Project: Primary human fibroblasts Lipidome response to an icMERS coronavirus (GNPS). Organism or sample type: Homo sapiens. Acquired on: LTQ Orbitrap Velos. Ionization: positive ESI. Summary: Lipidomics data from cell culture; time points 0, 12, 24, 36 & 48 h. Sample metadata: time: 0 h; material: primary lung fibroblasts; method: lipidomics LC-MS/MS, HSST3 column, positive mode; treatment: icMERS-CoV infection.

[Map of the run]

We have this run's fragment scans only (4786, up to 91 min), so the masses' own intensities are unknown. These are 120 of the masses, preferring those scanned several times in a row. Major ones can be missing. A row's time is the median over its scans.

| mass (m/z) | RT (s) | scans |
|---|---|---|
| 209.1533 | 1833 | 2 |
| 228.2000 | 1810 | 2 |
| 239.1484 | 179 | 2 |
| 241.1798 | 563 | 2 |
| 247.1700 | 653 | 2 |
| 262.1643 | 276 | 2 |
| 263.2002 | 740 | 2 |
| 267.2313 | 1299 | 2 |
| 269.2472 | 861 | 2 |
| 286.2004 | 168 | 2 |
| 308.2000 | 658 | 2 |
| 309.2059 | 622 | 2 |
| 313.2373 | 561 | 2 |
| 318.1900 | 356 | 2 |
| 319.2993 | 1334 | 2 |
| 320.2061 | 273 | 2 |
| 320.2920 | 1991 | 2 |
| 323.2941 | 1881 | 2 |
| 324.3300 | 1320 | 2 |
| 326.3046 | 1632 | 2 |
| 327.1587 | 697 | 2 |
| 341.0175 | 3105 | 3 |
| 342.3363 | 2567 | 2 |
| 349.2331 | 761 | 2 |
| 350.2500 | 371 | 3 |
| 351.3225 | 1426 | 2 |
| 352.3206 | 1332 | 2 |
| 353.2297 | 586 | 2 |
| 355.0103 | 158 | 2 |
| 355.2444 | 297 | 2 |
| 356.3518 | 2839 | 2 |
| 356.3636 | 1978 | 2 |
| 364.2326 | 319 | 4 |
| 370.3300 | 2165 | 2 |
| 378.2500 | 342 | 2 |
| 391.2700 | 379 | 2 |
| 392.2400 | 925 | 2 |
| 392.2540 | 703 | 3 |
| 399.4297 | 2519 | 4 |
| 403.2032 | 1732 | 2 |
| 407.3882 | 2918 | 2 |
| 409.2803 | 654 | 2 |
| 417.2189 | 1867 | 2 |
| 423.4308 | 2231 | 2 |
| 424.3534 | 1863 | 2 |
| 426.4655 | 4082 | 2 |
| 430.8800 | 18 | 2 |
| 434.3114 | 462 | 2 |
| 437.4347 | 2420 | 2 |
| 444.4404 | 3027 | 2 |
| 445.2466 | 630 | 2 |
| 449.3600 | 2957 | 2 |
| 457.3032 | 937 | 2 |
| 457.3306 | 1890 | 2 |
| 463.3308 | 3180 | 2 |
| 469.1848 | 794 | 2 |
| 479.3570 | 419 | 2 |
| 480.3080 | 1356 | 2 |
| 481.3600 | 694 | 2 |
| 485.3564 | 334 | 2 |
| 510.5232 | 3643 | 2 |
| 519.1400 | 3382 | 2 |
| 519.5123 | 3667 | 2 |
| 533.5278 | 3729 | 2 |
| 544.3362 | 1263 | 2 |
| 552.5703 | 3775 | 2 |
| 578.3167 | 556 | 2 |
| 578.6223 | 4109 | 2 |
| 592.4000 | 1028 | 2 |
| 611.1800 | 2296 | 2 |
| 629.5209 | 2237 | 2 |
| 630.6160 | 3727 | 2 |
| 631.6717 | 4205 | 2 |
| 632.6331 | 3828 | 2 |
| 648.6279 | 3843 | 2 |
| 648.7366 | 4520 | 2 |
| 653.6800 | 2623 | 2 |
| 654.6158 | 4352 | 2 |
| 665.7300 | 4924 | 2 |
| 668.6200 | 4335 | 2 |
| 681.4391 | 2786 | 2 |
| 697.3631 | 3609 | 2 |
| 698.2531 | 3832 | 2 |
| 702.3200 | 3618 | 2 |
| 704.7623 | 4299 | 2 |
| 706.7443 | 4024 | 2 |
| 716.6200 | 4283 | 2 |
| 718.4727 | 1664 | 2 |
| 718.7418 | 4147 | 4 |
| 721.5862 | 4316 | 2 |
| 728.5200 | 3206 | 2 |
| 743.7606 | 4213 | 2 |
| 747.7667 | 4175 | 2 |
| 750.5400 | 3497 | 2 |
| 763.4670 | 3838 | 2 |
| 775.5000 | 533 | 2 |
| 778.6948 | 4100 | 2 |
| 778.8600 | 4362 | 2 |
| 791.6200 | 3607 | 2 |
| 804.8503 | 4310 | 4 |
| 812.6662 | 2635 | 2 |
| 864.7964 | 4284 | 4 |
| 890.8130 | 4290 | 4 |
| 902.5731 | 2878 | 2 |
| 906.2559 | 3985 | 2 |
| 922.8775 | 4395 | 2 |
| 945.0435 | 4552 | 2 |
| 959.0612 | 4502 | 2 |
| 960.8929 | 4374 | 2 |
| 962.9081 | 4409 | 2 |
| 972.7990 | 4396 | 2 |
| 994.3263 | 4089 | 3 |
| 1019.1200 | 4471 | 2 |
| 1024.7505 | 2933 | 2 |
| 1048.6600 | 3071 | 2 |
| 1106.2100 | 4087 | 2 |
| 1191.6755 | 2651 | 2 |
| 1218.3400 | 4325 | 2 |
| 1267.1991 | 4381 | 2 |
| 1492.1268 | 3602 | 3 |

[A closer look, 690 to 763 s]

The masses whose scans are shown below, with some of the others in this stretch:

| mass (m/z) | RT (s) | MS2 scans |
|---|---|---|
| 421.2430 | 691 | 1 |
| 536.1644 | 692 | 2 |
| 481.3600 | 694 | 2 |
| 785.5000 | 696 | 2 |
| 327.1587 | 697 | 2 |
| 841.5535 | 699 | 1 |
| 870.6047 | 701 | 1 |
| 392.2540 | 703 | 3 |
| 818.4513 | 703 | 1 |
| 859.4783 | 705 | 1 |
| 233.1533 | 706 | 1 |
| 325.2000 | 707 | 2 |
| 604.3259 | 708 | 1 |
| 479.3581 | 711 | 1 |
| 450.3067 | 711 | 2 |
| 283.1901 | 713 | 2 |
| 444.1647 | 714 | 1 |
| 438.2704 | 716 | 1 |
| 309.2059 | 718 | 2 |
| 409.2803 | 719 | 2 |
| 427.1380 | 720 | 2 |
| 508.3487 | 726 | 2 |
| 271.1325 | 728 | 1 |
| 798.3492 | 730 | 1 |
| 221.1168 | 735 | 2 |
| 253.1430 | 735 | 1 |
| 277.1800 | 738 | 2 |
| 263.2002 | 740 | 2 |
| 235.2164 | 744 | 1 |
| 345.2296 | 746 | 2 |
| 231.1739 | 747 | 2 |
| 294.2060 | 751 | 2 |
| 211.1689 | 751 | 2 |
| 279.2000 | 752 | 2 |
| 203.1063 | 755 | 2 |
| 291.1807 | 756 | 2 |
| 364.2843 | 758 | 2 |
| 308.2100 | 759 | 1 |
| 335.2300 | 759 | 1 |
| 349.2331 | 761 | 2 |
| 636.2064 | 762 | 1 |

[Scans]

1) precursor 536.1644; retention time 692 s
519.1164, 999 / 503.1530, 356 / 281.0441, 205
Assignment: Reads as siloxane background ion. This scan alone may not settle the call. Confidence 0.93.

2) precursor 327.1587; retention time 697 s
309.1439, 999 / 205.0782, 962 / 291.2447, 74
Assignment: The ion is C20H23O4+. This scan alone may not settle the call.

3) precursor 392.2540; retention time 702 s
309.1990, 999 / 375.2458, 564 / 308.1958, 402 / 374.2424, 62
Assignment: The ion is C21H34N3O4+. This scan alone may not settle the call.

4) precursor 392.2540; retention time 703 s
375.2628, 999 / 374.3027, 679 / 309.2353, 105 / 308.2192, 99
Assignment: The ion is C21H34N3O4+. This scan alone may not settle the call. Much of the strong signal is not assigned to this ion.

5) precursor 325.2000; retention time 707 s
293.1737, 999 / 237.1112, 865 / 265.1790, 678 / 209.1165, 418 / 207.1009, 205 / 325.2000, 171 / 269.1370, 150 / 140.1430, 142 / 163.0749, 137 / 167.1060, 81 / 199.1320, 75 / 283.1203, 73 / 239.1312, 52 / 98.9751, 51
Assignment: Ion C18H29O5+, likely [M+H]+ of C18H28O5; structure open. Confidence 0.83.
Peaks:
- 163.0749 C10H11O2+ (C8H18O3 lost)
- 167.1060 C10H15O2+ (C8H14O3 lost)
- 199.1320 C11H19O3+ (C7H10O2 lost)
- 207.1009 C12H15O3+ (C6H14O2 lost)
- 209.1165 C12H17O3+ (C6H12O2 lost)
- 237.1112 C13H17O4+ (C5H12O lost)
- 265.1790 C16H25O3+ (C2H4O2 lost)
- 269.1370 C14H21O5+ (C4H8 lost)
- 293.1737 C17H25O4+ (CH4O lost)
- 325.2000 C18H29O5+ precursor

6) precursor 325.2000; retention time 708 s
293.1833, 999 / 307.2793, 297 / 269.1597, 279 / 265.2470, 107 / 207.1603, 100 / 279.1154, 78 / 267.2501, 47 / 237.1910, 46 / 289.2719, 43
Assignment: The ion is C18H29O5+. This scan alone may not settle the call. Much of the strong signal is not assigned to this ion.

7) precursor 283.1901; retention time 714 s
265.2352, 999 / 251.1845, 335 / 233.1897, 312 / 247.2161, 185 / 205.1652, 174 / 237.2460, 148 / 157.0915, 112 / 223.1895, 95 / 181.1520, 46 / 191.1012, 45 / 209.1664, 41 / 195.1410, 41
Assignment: Best ion formula, uncertain: C16H27O4+. This scan alone may not settle the call. Much of the strong signal is not assigned to this ion.

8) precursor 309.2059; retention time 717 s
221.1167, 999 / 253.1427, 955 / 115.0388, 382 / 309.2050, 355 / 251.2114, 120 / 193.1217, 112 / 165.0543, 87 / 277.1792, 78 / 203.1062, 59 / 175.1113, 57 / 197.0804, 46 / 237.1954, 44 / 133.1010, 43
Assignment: Ion C18H29O4+, likely [M+H]+ of C18H28O4; structure open. Confidence 0.95.
Peaks:
- 115.0388 C5H7O3+ (C13H22O lost)
- 133.1010 C10H13+ (C8H16O4 lost)
- 165.0543 C9H9O3+ (C9H20O lost)
- 175.1113 C12H15O+ (C6H14O3 lost)
- 193.1217 C12H17O2+ (C6H12O2 lost)
- 197.0804 C10H13O4+ (C8H16 lost)
- 221.1167 C13H17O3+ (C5H12O lost)
- 253.1427 C14H21O4+ (C4H8 lost)
- 277.1792 C17H25O3+ (CH4O lost)
- 309.2050 C18H29O4+ precursor

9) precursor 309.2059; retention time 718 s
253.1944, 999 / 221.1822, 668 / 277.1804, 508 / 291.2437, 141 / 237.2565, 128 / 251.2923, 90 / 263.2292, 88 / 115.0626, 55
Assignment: The ion is C18H29O4+. This scan alone may not settle the call. Much of the strong signal is not assigned to this ion.

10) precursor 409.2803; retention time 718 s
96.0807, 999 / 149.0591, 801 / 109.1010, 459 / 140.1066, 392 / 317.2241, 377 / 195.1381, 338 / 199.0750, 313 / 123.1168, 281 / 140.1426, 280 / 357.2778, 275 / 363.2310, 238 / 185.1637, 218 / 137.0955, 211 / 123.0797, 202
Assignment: Small ions: 140.1426 C9H18N+, 123.1168 C9H15+, 109.1010 C8H13+, 96.0807 C6H10N+.

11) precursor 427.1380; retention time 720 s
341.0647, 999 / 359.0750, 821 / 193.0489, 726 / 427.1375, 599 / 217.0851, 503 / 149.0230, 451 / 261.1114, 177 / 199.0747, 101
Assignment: Ion C23H23O8+, likely [M+H]+ of C23H22O8; structure open. Confidence 0.80.
Peaks:
- 149.0230 C8H5O3+
- 193.0489 C10H9O4+
- 199.0747 C13H11O2+
- 217.0851 C13H13O3+
- 261.1114 C15H17O4+ (C8H6O4 lost)
- 341.0647 C18H13O7+ (C5H10O lost)
- 359.0750 C18H15O8+ (C5H8 lost)
- 427.1375 C23H23O8+ precursor

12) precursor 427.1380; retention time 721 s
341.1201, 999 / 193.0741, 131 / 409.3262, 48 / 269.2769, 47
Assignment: Best ion formula, uncertain: C23H23O8+. This scan alone may not settle the call.

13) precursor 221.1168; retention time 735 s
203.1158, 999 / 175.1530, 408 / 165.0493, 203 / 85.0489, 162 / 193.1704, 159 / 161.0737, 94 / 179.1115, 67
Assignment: The ion is C13H17O3+. This scan alone may not settle the call. Much of the strong signal is not assigned to this ion.

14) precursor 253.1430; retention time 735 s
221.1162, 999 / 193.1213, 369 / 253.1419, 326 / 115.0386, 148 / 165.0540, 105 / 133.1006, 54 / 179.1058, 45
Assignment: Ion C14H21O4+, likely [M+H]+ of C14H20O4; structure open. Confidence 0.96.
Peaks:
- 115.0386 C5H7O3+ (C9H14O lost)
- 133.1006 C10H13+ (C4H8O4 lost)
- 165.0540 C9H9O3+ (C5H12O lost)
- 179.1058 C11H15O2+ (C3H6O2 lost)
- 193.1213 C12H17O2+ (C2H4O2 lost)
- 221.1162 C13H17O3+ (CH4O lost)
- 253.1419 C14H21O4+ precursor
Chance of each structure for C14H20O4 [M+H]+:
- COC(=O)CCC(=O)C1=C(C)C(=O)CCC1(C)C (in silico): 0.09
- COC(=O)C1(C)CC2C(=O)CC1(C)C(=O)C2(C)C: 0.07
- something else: 0.84

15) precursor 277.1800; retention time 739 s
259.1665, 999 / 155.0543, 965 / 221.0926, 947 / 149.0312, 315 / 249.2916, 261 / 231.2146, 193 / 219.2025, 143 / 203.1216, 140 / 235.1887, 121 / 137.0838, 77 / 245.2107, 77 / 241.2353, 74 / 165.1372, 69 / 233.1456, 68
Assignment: The ion is C17H25O3+. This scan alone may not settle the call. Much of the strong signal is not assigned to this ion.

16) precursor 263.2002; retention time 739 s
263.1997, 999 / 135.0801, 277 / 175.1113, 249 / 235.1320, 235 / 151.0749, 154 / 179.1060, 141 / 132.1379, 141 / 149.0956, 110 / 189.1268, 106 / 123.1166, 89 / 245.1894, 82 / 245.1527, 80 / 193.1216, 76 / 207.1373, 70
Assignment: Best ion formula, uncertain: C17H27O2+. Confidence 0.89.
Peaks:
- 123.1166 C9H15+ (C8H12O2 lost)
- 135.0801 C9H11O+ (C8H16O lost)
- 149.0956 C10H13O+ (C7H14O lost)
- 151.0749 C9H11O2+ (C8H16 lost)
- 175.1113 C12H15O+ (C5H12O lost)
- 179.1060 C11H15O2+ (C6H12 lost)
- 189.1268 C13H17O+ (C4H10O lost)
- 193.1216 C12H17O2+ (C5H10 lost)
- 207.1373 C13H19O2+ (C4H8 lost)
- 245.1894 C17H25O+ (H2O lost)
- 263.1997 C17H27O2+ precursor

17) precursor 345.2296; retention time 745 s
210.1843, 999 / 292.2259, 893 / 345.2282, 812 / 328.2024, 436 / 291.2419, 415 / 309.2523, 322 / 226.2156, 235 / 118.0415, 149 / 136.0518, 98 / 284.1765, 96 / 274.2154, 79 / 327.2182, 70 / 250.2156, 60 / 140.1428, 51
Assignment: Best ion formula, uncertain: C18H34ClN2O2+. Confidence 0.65.
Peaks:
- 118.0415 C5H9ClN+
- 136.0518 C5H11ClNO+
- 140.1428 C9H18N+
- 210.1843 C13H24NO+ (C5H10ClNO lost)
- 226.2156 C14H28NO+ (C4H6ClNO lost)
- 250.2156 C16H28NO+ (C2H6ClNO lost)
- 284.1765 C16H27ClNO+ (C2H7NO lost)
- 291.2419 C18H31N2O+
- 309.2523 C18H33N2O2+ (HCl lost)
- 327.2182 C18H32ClN2O+ (H2O lost)
- 328.2024 C18H31ClNO2+ (NH3 lost)
- 345.2282 C18H34ClN2O2+ precursor

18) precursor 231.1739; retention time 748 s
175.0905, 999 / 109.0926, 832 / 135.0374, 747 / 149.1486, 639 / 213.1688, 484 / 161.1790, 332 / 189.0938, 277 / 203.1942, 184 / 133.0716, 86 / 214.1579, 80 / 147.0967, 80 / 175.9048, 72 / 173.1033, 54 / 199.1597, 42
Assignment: The ion is C16H23O+. This scan alone may not settle the call. Much of the strong signal is not assigned to this ion.

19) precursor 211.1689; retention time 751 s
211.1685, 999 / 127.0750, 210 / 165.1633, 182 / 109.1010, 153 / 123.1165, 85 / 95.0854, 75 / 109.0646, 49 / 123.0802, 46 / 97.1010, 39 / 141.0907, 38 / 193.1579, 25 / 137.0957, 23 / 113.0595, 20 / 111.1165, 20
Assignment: Ion C13H23O2+, likely [M+H]+ of C13H22O2; structure open. Confidence 0.99.
Peaks:
- 95.0854 C7H11+ (C6H12O2 lost)
- 97.1010 C7H13+ (C6H10O2 lost)
- 109.0646 C7H9O+ (C6H14O lost)
- 109.1010 C8H13+ (C5H10O2 lost)
- 111.1165 C8H15+ (C5H8O2 lost)
- 113.0595 C6H9O2+ (C7H14 lost)
- 123.0802 C8H11O+ (C5H12O lost)
- 123.1165 C9H15+ (C4H8O2 lost)
- 127.0750 C7H11O2+ (C6H12 lost)
- 137.0957 C9H13O+ (C4H10O lost)
- 141.0907 C8H13O2+ (C5H10 lost)
- 165.1633 C12H21+ (CH2O2 lost)
- 193.1579 C13H21O+ (H2O lost)
- 211.1685 C13H23O2+ precursor
Chance of each structure for C13H22O2 [M+H]+:
- 2-heptyl-3,4-dimethyl-2H-furan-5-one, CCCCCCCC1OC(=O)C(C)=C1C: 0.17
- 5-methyl-3-(5-methylheptyl)furan-2(5H)-one, CCC(C)CCCCC1=CC(C)OC1=O: 0.04
- 3-nonylideneoxolan-2-one, CCCCCCCCC=C1CCOC1=O: 0.03
- something else: 0.76

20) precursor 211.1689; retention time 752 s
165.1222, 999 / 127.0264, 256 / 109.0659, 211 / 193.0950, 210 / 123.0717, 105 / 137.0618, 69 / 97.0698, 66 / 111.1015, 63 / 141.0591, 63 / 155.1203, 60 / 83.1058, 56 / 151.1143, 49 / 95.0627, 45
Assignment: The ion is C13H23O2+. This scan alone may not settle the call. Much of the strong signal is not assigned to this ion.

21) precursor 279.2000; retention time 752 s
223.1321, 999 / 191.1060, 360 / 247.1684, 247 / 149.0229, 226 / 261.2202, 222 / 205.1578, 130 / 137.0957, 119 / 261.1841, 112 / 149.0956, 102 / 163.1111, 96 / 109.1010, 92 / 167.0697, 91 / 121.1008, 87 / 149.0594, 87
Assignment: No confident match or formula.

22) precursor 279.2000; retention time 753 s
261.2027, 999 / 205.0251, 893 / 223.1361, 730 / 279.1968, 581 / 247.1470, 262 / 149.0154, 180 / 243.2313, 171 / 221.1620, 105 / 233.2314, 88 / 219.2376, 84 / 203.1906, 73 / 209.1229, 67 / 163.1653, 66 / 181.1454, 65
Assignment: Neutral losses: C4H8 to 223.1361.

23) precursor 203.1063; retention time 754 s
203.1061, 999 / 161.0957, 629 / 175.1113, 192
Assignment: The ion is C13H15O2+. Confidence 1.00.
Peaks:
- 161.0957 C11H13O+ (C2H2O lost)
- 175.1113 C12H15O+ (CO lost)
- 203.1061 C13H15O2+ precursor

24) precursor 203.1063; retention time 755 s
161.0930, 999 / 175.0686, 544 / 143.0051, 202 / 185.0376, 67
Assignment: The ion is C13H15O2+. This scan alone may not settle the call. Much of the strong signal is not assigned to this ion.

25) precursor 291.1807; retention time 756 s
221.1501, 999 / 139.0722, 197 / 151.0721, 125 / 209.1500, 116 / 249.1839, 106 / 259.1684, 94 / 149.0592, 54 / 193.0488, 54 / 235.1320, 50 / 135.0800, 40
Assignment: Tentative formulas, best first: C15H23N4O2+, score 0.10.

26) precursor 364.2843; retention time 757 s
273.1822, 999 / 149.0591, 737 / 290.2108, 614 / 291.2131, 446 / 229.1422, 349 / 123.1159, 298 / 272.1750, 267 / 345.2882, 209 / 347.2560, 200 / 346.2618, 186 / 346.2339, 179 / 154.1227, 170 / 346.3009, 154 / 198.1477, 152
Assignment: Best ion formula, uncertain: C22H38NO3+. This scan alone may not settle the call.

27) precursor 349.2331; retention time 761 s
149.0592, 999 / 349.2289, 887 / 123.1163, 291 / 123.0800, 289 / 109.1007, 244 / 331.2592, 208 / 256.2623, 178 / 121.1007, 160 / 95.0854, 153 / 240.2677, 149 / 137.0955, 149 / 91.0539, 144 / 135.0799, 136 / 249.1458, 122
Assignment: Small ions: 123.1163 C9H15+, 121.1007 C9H13+, 109.1007 C8H13+, 95.0854 C7H11+, 91.0539 C7H7+.

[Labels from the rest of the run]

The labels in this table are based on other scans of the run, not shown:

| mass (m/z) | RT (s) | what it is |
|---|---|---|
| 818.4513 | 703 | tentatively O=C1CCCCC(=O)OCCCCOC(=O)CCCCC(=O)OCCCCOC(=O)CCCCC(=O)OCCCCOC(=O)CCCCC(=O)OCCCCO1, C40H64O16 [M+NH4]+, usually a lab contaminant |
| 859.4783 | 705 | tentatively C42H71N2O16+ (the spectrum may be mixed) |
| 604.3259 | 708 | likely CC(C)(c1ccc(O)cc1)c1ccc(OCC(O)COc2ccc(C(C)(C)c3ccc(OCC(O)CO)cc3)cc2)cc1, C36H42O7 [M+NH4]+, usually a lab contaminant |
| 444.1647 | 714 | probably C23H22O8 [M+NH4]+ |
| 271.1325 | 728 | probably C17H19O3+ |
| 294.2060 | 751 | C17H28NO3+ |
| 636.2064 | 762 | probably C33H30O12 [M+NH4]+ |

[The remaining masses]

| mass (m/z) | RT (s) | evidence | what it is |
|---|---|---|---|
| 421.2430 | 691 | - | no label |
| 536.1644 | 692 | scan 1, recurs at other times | probably a siloxane background ion (perhaps background, or a peak's tail) |
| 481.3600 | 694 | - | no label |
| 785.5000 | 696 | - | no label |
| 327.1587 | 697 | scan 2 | probably C20H23O4+ |
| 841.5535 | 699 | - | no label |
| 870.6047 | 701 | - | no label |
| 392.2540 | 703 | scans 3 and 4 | probably C21H34N3O4+ |
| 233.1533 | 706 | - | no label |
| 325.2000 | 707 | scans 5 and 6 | probably C18H28O5 [M+H]+ |
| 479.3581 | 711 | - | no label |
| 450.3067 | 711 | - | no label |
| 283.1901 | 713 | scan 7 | tentatively C16H27O4+ (the spectrum may be mixed) |
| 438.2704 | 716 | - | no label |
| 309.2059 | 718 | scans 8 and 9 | probably C18H28O4 [M+H]+ |
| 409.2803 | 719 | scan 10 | no label |
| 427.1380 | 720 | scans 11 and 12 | probably C23H22O8 [M+H]+ |
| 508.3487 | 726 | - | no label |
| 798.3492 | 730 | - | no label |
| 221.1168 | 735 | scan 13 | probably C13H17O3+ (the spectrum may be mixed) |
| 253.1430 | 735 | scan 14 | probably C14H20O4 [M+H]+ |
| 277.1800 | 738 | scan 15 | probably C17H25O3+ (the spectrum may be mixed) |
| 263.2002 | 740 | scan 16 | tentatively C17H27O2+ |
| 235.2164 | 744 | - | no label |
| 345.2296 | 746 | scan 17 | tentatively C18H34ClN2O2+ |
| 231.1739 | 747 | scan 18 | probably C16H23O+ (the spectrum may be mixed) |
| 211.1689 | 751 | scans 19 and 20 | probably C13H22O2 [M+H]+ |
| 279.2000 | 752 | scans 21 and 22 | no label |
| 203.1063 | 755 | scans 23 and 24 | C13H15O2+ |
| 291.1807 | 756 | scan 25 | no label |
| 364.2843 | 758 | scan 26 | tentatively C22H38NO3+ |
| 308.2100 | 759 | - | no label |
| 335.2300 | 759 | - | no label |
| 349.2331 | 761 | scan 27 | no label |